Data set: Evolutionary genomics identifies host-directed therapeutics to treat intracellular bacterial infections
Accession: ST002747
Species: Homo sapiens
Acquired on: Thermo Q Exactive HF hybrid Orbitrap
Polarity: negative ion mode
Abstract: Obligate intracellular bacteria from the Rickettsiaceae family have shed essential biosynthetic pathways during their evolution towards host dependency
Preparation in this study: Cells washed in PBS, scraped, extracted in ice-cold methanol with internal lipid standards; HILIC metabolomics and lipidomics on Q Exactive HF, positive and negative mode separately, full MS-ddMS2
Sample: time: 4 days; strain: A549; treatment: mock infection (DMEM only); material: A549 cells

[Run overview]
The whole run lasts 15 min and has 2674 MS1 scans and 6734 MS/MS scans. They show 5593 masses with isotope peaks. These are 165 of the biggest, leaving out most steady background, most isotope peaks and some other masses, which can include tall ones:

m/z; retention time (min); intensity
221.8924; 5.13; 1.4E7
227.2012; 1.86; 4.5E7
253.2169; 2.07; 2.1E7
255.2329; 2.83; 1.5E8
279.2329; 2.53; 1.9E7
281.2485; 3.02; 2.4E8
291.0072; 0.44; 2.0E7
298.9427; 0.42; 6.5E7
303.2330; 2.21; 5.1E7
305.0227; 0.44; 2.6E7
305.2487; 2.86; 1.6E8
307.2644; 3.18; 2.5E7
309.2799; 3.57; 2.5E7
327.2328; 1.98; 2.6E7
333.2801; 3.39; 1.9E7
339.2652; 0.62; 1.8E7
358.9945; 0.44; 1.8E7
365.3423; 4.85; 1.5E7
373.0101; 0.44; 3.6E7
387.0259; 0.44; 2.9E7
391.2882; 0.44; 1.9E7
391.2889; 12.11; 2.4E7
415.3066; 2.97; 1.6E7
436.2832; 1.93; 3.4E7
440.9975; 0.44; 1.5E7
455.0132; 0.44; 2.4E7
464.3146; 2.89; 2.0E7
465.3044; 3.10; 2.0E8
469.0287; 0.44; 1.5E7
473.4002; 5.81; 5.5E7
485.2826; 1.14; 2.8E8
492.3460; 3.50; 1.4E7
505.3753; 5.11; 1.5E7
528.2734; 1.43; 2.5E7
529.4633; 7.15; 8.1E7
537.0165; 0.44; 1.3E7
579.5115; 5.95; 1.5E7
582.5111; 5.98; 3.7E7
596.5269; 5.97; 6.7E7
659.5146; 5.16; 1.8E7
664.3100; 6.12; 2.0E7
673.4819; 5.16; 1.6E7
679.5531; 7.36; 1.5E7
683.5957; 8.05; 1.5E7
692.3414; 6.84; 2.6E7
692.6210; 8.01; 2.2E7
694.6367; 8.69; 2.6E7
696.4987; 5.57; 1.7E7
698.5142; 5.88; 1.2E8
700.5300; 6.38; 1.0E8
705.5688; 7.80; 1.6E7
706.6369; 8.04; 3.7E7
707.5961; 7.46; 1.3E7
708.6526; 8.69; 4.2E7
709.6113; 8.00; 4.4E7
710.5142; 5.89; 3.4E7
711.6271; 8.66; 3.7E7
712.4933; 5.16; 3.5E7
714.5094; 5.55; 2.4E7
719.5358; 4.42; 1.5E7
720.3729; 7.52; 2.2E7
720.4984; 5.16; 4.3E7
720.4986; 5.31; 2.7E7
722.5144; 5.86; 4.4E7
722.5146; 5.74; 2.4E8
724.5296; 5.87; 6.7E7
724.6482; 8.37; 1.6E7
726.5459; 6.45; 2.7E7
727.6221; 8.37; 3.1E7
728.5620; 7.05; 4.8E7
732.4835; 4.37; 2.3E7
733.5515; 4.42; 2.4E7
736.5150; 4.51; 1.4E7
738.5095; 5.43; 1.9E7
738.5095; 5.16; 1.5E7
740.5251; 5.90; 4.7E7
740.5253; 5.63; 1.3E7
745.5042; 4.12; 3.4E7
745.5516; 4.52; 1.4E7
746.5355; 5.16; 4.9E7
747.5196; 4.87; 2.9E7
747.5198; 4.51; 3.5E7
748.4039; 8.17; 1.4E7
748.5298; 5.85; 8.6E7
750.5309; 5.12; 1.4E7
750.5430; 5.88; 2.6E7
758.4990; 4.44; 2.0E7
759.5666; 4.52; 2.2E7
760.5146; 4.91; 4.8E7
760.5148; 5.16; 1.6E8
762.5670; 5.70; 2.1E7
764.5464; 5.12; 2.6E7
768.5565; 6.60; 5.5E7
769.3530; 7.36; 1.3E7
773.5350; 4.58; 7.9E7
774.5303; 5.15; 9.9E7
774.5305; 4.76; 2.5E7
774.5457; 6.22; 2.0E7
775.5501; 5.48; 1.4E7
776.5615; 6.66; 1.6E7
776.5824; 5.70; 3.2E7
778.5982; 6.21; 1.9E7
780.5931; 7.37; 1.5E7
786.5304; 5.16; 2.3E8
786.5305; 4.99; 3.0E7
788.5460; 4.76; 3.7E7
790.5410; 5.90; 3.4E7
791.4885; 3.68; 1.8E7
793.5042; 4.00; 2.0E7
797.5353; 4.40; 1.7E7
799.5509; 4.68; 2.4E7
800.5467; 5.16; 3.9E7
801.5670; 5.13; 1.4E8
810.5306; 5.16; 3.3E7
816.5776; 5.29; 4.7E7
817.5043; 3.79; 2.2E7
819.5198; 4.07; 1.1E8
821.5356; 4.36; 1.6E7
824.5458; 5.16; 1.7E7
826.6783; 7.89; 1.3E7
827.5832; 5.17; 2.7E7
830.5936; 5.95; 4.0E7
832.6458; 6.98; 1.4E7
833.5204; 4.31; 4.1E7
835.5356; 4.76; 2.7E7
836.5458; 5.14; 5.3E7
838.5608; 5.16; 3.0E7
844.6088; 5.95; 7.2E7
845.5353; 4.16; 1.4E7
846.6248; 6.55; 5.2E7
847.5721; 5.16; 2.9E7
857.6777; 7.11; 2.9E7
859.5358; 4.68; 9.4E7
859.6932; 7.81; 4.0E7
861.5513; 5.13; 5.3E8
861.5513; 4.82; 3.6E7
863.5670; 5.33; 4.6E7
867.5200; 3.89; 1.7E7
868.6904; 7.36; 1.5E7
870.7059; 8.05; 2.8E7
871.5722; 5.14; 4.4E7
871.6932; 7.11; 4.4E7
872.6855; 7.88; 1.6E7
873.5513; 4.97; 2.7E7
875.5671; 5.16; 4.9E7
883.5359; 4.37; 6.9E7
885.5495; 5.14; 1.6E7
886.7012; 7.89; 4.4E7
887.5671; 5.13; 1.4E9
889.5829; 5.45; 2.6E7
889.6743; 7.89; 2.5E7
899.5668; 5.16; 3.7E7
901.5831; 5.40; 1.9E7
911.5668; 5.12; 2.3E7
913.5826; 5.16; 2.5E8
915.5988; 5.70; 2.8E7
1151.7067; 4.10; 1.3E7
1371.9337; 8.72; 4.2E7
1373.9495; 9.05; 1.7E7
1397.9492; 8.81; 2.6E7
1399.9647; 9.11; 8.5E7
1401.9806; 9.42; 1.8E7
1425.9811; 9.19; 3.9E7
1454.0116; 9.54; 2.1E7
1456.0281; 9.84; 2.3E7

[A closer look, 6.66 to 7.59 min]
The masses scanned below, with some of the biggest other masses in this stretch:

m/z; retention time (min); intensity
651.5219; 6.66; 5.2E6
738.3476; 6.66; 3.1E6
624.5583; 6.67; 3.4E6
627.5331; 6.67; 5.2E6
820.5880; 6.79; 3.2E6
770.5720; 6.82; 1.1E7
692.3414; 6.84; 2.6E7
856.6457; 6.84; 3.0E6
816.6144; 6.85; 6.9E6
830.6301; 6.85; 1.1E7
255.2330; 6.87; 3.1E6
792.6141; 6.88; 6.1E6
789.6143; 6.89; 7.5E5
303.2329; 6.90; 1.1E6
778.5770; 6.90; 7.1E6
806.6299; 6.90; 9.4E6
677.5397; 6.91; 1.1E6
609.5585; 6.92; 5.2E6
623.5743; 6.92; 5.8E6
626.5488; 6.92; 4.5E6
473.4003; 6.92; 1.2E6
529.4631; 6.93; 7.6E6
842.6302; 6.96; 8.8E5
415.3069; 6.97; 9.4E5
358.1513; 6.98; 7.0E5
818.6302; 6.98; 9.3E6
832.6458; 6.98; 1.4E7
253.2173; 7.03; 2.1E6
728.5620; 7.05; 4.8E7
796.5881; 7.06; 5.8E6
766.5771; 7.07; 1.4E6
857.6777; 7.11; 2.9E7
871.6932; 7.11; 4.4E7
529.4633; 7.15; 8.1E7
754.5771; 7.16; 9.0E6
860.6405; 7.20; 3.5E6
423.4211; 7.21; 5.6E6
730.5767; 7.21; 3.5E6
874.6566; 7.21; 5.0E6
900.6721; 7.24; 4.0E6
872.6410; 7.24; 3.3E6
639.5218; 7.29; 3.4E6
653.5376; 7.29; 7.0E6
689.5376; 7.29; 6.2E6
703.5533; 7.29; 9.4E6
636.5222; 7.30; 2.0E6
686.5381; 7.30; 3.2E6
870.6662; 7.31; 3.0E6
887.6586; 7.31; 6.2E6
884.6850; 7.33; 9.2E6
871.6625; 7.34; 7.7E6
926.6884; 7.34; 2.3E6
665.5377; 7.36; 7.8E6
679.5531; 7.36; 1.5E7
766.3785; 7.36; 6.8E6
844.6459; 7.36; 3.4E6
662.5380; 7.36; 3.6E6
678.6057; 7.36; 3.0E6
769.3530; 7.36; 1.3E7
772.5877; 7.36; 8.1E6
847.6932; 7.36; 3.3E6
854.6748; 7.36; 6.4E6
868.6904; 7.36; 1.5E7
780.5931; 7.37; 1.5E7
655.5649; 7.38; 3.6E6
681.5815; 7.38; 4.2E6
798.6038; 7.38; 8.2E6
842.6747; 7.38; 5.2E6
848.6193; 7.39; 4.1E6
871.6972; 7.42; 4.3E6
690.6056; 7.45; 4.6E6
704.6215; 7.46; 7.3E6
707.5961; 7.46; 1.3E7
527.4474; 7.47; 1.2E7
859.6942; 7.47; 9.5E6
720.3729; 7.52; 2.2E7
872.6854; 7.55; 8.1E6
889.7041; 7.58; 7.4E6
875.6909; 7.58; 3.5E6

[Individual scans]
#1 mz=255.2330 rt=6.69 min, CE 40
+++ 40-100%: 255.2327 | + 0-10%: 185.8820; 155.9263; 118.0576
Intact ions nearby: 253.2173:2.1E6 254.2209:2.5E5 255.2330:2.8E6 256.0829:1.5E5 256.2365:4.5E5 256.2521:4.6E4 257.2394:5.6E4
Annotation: Ion formula probably C16H31O2-. This scan alone may not settle the call.

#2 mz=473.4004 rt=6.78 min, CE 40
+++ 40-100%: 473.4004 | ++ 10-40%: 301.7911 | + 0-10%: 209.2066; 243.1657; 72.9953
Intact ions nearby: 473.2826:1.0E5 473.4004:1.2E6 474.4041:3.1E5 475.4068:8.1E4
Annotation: Ion formula probably C31H53O3-. This scan alone may not settle the call.

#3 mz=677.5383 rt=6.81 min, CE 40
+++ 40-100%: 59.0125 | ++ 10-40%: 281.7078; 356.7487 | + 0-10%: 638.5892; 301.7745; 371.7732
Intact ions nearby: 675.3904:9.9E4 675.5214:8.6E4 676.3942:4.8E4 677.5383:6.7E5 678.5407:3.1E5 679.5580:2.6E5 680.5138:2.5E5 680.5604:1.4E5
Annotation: Likely inorganic or metal-containing ion.

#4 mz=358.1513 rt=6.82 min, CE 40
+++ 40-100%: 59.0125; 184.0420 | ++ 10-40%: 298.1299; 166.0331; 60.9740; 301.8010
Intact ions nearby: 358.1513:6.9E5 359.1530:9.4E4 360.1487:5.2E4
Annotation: Likely metal adduct ion.

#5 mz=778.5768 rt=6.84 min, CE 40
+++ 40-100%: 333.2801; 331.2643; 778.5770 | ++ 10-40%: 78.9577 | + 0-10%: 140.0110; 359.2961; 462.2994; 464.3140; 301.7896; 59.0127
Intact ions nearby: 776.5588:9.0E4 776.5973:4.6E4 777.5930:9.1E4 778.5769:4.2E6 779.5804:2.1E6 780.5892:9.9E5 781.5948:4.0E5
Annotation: Ion formula probably C45H81NO7P-.
Peak formulas, by exact mass:
140.0110: C2H7NO4P-
331.2643: C22H35O2-
333.2801: C22H37O2-
359.2961: C24H39O2-
462.2994: C23H45NO6P-
464.3140: C23H47NO6P-
778.5770: precursor

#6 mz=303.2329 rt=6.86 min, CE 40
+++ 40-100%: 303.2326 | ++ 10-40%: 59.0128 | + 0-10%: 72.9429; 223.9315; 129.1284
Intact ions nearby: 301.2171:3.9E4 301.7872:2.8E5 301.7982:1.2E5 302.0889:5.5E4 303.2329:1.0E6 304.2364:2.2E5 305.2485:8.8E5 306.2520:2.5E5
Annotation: The ion is C20H31O2-. This scan alone may not settle the call.

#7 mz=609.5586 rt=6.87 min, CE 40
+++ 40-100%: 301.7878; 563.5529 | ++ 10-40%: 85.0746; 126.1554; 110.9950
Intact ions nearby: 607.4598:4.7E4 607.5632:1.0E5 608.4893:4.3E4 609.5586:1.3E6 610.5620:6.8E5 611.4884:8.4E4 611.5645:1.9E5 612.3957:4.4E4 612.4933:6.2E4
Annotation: Ion formula probably C37H73N2O4-. Some main peaks are unassigned, so the spectrum may be mixed.

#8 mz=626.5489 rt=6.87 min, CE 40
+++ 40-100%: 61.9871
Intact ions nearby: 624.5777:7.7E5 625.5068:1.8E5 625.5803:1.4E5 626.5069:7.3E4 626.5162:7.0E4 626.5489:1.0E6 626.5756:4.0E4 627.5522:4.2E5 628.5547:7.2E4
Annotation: Elutes with scan 7, and the two masses fit one molecule, C36H72N2O2, as [M+HCOO]- there and [M+NO3]- here. Without that clue: Likely inorganic or metal-containing ion.

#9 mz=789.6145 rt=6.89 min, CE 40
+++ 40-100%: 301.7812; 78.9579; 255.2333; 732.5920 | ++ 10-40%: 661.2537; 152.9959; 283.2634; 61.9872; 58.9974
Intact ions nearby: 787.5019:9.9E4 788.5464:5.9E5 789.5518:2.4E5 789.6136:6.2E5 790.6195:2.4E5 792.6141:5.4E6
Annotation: Ion formula probably C43H86N2O8P-.

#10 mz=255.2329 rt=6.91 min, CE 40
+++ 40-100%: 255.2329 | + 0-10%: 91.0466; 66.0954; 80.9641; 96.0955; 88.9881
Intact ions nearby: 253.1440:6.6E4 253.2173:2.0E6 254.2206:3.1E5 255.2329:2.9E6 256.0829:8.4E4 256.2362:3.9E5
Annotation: Ion formula probably C16H31O2-. This scan alone may not settle the call.

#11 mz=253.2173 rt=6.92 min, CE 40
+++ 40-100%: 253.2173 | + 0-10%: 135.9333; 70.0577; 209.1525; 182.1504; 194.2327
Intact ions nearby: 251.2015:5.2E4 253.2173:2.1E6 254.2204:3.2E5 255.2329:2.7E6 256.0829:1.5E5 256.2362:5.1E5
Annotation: Ion formula probably C16H29O2-. This scan alone may not settle the call.

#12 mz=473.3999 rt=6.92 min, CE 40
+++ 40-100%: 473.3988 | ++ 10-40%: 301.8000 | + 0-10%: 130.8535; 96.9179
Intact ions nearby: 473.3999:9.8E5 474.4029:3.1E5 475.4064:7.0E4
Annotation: Ion formula probably C31H53O3-. This scan alone may not settle the call.

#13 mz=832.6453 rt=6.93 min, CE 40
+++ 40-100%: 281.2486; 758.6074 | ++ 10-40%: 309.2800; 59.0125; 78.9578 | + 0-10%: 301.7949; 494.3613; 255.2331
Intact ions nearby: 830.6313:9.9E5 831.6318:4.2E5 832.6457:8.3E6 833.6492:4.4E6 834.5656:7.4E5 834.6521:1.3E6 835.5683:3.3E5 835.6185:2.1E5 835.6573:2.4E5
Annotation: Tentatively the lipid PC O-36:1 (C44H88NO7P, [M+CH3COO]-).
Peak formulas, by exact mass:
255.2331: C16H31O2-
281.2486: C18H33O2-
309.2800: C20H37O2-
494.3613: C25H53NO6P-
758.6074: C43H85NO7P- (C3H6O2 lost)

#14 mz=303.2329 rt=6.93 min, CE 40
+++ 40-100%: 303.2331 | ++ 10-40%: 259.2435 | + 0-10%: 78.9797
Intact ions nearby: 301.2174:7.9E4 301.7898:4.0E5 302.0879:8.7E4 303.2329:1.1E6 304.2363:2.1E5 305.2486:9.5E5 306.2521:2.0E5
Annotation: C20H31O2-; most likely C20H32O2 as [M-H]-. No structure assigned. This scan alone may not settle the call.
Peak formulas, by exact mass:
259.2435: C19H31- (CO2 lost)
303.2331: precursor

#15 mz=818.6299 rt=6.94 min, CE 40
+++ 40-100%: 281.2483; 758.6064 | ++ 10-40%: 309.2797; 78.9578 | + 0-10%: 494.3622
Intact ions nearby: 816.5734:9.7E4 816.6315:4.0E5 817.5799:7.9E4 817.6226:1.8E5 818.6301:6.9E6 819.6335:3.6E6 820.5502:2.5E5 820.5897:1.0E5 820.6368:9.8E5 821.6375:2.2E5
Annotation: Appears at about the same time as scan 13, and the two masses fit one molecule, C44H88NO7P, as [M+CH3COO]- there and [M+HCOO]- here. Tentatively the lipid PC O-36:1 (C44H88NO7P, [M+HCOO]-).
Peak formulas, by exact mass:
281.2483: C18H33O2-
309.2797: C20H37O2-
494.3622: C25H53NO6P-
758.6064: C43H85NO7P- (C2H4O2 lost)

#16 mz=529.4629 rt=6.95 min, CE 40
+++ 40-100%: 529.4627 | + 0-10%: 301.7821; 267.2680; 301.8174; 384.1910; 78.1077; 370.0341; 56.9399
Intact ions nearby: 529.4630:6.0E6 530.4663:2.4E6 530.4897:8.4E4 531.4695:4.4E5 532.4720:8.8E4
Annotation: Ion formula probably C35H61O3-. This scan alone may not settle the call.

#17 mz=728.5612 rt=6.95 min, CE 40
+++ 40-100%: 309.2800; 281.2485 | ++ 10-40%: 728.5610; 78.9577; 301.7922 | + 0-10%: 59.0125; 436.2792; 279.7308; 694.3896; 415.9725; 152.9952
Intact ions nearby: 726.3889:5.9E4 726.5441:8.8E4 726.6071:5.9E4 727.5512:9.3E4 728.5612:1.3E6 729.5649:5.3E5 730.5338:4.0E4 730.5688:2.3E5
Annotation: C41H79NO7P-; most likely C41H80NO7P as [M-H]-. No structure assigned. This scan alone may not settle the call.
Peak formulas, by exact mass:
152.9952: C3H6O5P-
281.2485: C18H33O2-
309.2800: C20H37O2-
728.5610: precursor

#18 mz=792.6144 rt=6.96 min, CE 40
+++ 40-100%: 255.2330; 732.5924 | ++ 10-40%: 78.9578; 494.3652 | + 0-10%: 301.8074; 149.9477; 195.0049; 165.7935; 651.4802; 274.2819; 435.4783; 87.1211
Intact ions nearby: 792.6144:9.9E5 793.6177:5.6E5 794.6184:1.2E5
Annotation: The ion is C43H87NO9P-. This scan alone may not settle the call.
Peak formulas, by exact mass:
255.2330: C16H31O2-
732.5924: C41H83NO7P- (C2H4O2 lost)

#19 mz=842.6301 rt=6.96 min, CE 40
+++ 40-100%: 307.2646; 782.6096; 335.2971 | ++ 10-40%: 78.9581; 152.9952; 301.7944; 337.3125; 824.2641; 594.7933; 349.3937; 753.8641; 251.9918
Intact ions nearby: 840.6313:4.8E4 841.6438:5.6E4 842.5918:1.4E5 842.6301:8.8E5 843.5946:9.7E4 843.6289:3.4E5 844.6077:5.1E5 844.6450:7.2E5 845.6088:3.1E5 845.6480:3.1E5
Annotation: C47H89NO9P-; most likely C46H88NO7P as [M+HCOO]-. No structure assigned.

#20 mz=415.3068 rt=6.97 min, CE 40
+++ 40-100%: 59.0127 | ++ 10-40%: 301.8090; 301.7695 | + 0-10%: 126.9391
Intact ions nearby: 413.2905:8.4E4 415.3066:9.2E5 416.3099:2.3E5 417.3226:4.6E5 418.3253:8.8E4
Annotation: Ion formula probably C23H43O6-. This scan alone may not settle the call.

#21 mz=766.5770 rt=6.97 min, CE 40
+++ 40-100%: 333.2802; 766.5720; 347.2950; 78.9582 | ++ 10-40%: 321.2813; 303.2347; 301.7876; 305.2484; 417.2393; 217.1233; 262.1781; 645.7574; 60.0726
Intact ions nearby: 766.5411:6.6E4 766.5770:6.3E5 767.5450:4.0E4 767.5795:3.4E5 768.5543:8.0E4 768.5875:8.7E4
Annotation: Ion formula probably C44H81NO7P-.
Peak formulas, by exact mass:
78.9582: O3P-
217.1233: C14H17O2-
305.2484: C20H33O2-
333.2802: C22H37O2-
347.2950: C23H39O2-
766.5720: precursor

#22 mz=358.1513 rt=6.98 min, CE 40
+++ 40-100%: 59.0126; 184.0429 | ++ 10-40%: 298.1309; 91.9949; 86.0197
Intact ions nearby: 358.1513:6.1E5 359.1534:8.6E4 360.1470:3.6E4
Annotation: Ion formula probably C16H24NO8-.

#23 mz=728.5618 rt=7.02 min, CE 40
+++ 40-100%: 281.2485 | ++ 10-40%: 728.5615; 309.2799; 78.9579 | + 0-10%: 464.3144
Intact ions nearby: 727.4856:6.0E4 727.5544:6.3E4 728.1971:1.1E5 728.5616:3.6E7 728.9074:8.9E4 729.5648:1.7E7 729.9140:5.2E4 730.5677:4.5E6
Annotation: The ion is C41H79NO7P-.
Peak formulas, by exact mass:
281.2485: C18H33O2-
309.2799: C20H37O2-
464.3144: C23H47NO6P-
728.5615: precursor

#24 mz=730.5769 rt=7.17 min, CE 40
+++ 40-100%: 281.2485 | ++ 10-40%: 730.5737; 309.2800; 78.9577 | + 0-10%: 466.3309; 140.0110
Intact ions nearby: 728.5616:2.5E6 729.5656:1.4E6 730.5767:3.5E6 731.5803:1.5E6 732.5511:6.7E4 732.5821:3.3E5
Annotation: C41H81NO7P-; most likely C41H82NO7P as [M-H]-. No structure assigned.
Peak formulas, by exact mass:
140.0110: C2H7NO4P-
281.2485: C18H33O2-
309.2800: C20H37O2-
466.3309: C23H49NO6P-
730.5737: precursor

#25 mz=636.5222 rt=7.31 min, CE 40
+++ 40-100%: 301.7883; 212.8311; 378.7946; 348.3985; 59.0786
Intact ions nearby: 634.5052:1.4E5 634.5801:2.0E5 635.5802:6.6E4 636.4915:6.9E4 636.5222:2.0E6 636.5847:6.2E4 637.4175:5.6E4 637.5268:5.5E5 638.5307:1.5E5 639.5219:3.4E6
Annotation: Likely inorganic or metal-containing ion.

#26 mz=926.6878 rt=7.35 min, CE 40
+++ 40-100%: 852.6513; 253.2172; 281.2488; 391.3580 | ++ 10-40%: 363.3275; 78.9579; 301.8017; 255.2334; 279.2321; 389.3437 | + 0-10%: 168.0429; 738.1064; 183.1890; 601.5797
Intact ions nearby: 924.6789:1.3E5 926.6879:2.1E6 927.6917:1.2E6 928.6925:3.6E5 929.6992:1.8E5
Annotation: Fragments are those of a phosphatidylcholine. Mass fits PC 42:3, C50H94NO8P, as [M+CH3COO]-. Only the total of carbons and double bonds is known.
Peak formulas, by exact mass:
168.0429: C4H11NO4P-
253.2172: C16H29O2-
255.2334: C16H31O2-
279.2321: C18H31O2-
281.2488: C18H33O2-
363.3275: C24H43O2-
391.3580: C26H47O2-

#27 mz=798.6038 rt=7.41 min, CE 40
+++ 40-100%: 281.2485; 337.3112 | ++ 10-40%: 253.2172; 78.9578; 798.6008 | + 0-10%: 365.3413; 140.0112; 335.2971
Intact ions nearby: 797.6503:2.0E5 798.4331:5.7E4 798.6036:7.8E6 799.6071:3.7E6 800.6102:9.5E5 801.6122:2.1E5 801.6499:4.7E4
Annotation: Fragments are those of a phosphatidylethanolamine. Mass fits PE 18:1_22:1, C45H86NO8P, as [M-H]-. Chain lengths come from the fragments; sn-positions and double-bond positions are open.
Peak formulas, by exact mass:
140.0112: C2H7NO4P-
253.2172: C16H29O2-
281.2485: C18H33O2-
337.3112: C22H41O2-
365.3413: C24H45O2-
798.6008: precursor

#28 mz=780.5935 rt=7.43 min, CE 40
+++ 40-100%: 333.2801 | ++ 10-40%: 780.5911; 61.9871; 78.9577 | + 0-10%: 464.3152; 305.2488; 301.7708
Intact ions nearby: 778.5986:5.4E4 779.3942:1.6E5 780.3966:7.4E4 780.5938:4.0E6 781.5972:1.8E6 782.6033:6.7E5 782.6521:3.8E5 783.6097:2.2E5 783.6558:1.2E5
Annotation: The ion is C45H83NO7P-.
Peak formulas, by exact mass:
305.2488: C20H33O2-
333.2801: C22H37O2-
464.3152: C23H47NO6P-
780.5911: precursor

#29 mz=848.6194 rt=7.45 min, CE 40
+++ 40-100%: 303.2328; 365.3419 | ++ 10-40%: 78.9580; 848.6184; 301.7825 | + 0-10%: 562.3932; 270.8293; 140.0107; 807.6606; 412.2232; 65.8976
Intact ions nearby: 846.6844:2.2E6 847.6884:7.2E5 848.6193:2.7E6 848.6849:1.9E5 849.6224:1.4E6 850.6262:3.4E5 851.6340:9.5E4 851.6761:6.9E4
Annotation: phosphatidylethanolamine; PE 20:4_24:1; C49H88NO8P; [M-H]-.
Peak formulas, by exact mass:
140.0107: C2H7NO4P-
303.2328: C20H31O2-
365.3419: C24H45O2-
848.6184: precursor

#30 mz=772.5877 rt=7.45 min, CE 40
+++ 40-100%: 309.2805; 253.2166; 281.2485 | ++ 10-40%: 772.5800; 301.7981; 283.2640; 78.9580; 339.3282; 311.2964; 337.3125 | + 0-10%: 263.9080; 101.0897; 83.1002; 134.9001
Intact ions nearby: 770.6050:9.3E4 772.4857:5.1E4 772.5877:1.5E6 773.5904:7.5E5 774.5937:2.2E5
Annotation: [M-H]- of PE 38:1, C43H84NO8P.
Peak formulas, by exact mass:
78.9580: O3P-
253.2166: C16H29O2-
281.2485: C18H33O2-
283.2640: C18H35O2-
309.2805: C20H37O2-
772.5800: precursor

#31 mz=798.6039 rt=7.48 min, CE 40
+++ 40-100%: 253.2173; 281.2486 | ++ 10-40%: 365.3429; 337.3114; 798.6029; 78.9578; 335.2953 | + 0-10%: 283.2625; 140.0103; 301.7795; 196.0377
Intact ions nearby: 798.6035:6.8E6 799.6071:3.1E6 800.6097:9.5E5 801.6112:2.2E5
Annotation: Lipid: PE 40:2 (C45H86NO8P, [M-H]-).
Peak formulas, by exact mass:
196.0377: C5H11NO5P-
253.2173: C16H29O2-
281.2486: C18H33O2-
335.2953: C22H39O2-
337.3114: C22H41O2-
365.3429: C24H45O2-
798.6029: precursor

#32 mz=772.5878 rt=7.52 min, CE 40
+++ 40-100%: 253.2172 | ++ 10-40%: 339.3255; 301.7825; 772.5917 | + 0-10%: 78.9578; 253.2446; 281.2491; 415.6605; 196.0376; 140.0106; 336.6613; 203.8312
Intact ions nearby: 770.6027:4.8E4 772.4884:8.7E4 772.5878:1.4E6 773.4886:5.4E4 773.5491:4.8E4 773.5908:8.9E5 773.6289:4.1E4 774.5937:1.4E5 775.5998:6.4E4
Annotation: Level 3: PE 16:1_22:0 | C43H84NO8P | [M-H]-. Double-bond positions are not determined.
Peak formulas, by exact mass:
196.0376: C5H11NO5P-
253.2172: C16H29O2-
281.2491: C18H33O2-
339.3255: C22H43O2-
772.5917: precursor

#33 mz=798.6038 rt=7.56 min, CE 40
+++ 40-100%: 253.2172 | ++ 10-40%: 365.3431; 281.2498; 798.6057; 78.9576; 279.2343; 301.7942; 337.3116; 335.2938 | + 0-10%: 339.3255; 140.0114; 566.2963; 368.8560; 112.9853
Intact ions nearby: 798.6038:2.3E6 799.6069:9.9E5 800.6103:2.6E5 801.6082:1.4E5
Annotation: PE 40:2, C45H86NO8P, [M-H]-; phosphatidylethanolamine by its class-specific fragments.
Peak formulas, by exact mass:
140.0114: C2H7NO4P-
253.2172: C16H29O2-
337.3116: C22H41O2-
339.3255: C22H43O2-
365.3431: C24H45O2-
798.6057: precursor

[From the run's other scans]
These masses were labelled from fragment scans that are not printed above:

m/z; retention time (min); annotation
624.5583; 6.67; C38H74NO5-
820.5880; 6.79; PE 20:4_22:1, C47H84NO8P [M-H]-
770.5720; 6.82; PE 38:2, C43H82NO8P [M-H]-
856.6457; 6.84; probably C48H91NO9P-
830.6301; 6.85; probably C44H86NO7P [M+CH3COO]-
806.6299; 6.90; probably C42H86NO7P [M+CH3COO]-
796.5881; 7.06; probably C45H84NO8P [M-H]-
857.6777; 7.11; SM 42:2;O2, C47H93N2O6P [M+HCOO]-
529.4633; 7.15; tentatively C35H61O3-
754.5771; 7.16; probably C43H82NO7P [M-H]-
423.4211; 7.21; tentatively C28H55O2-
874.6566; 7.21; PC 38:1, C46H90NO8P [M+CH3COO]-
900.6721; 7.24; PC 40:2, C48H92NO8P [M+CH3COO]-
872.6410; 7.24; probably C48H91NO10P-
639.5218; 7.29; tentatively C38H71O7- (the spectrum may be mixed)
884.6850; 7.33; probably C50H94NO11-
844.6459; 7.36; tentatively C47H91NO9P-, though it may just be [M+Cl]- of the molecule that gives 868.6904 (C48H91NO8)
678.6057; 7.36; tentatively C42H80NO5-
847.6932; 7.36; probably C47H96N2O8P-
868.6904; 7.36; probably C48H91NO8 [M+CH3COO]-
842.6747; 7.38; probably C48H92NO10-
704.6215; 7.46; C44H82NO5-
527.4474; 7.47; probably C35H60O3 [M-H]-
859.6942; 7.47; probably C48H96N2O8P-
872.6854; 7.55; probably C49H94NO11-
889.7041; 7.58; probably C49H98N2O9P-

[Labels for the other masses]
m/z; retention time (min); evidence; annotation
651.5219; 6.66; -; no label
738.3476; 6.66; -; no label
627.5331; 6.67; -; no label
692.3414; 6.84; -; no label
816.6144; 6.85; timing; probably [M+HCOO]- of the molecule that gives 830.6301 (C44H86NO7P)
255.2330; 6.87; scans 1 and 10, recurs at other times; tentatively C16H31O2- (perhaps background, or a peak's tail)
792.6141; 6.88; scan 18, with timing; probably [M+HCOO]- of the molecule that gives 806.6299 (C42H86NO7P)
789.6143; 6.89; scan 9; tentatively C43H86N2O8P-
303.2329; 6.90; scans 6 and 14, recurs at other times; probably C20H32O2 [M-H]- (perhaps background, or a peak's tail)
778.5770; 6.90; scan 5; tentatively C45H81NO7P-
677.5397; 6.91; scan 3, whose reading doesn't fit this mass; no label
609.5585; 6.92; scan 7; tentatively C37H73N2O4- (the spectrum may be mixed), which with 623.5743 and 626.5488 fits [M+HCOO]- of C36H72N2O2
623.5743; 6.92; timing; probably [M+CH3COO]- of the molecule that gives 609.5585 (tentatively C36H72N2O2)
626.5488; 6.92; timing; probably [M+NO3]- of the molecule that gives 609.5585 (tentatively C36H72N2O2)
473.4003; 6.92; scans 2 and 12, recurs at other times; tentatively C31H53O3- (perhaps background, or a peak's tail)
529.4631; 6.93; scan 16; tentatively C35H61O3-
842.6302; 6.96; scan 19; probably C46H88NO7P [M+HCOO]-
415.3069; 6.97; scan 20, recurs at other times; tentatively C23H43O6- (perhaps background, or a peak's tail)
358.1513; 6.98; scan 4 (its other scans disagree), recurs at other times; probably a metal adduct ion (perhaps background, or a peak's tail)
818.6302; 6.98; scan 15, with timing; probably [M+HCOO]- of the molecule that gives 832.6458 (tentatively PC O-36:1)
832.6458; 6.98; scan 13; tentatively PC O-36:1, C44H88NO7P [M+CH3COO]-
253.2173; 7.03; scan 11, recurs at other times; tentatively C16H29O2- (perhaps background, or a peak's tail)
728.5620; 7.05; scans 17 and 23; probably C41H80NO7P [M-H]-
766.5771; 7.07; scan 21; tentatively C44H81NO7P-
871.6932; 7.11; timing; probably [M+CH3COO]- of the molecule that gives 857.6777 (SM 42:2;O2)
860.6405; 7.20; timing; probably [M+HCOO]- of the molecule that gives 874.6566 (PC 38:1)
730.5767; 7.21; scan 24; probably C41H82NO7P [M-H]-
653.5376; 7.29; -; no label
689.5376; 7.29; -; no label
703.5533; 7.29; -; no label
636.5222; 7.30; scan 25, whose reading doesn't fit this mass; no label
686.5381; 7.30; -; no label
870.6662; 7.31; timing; probably [M+HCOO]- of the molecule that gives 884.6850 (C48H91NO9)
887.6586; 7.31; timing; probably [M+NO3]- of the molecule that gives 884.6850 (C48H91NO9)
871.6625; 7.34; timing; probably [M+NO3]- of the molecule that gives 868.6904 (C48H91NO8)
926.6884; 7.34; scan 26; PC 42:3, C50H94NO8P [M+CH3COO]-
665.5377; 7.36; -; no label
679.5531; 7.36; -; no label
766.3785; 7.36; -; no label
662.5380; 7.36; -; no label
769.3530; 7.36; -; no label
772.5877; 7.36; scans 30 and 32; PE 38:1, C43H84NO8P [M-H]-
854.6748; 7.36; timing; probably [M+HCOO]- of the molecule that gives 868.6904 (C48H91NO8)
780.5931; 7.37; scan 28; C45H83NO7P-
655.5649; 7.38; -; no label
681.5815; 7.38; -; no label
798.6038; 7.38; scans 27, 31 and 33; PE 18:1_22:1, C45H86NO8P [M-H]-
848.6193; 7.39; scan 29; PE 20:4_24:1, C49H88NO8P [M-H]-
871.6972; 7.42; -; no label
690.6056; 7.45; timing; probably [M+HCOO]- of the molecule that gives 704.6215 (C42H79NO3)
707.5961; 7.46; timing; probably [M+NO3]- of the molecule that gives 704.6215 (C42H79NO3)
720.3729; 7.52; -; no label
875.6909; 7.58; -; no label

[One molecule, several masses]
- At 6.85 min, 2 masses probably come from one molecule, C44H86NO7P: 830.6301 [M+CH3COO]- and 816.6144 [M+HCOO]-.
- At 6.90 min, 2 masses probably come from one molecule, C42H86NO7P: 806.6299 [M+CH3COO]- and 792.6141 [M+HCOO]-.
- At 6.92 min, 3 masses probably come from one molecule, C36H72N2O2: 609.5585 [M+HCOO]-, 623.5743 [M+CH3COO]- and 626.5488 [M+NO3]-.
- At 6.98 min, 2 masses probably come from one molecule, tentatively PC O-36:1 (C44H88NO7P): 832.6458 [M+CH3COO]- and 818.6302 [M+HCOO]-.
- At 7.11 min, 2 masses probably come from one molecule, SM 42:2;O2 (C47H93N2O6P): 857.6777 [M+HCOO]- and 871.6932 [M+CH3COO]-.
- At 7.21 min, 2 masses probably come from one molecule, PC 38:1 (C46H90NO8P): 874.6566 [M+CH3COO]- and 860.6405 [M+HCOO]-.
- At 7.33 min, 3 masses probably come from one molecule, C48H91NO9: 884.6850 [M+CH3COO]-, 870.6662 [M+HCOO]- and 887.6586 [M+NO3]-.
- At 7.36 min, 3 masses probably come from one molecule, C48H91NO8: 868.6904 [M+CH3COO]-, 854.6748 [M+HCOO]- and 871.6625 [M+NO3]-.
- At 7.46 min, 3 masses probably come from one molecule, C42H79NO3: 704.6215 [M+CH3COO]-, 690.6056 [M+HCOO]- and 707.5961 [M+NO3]-.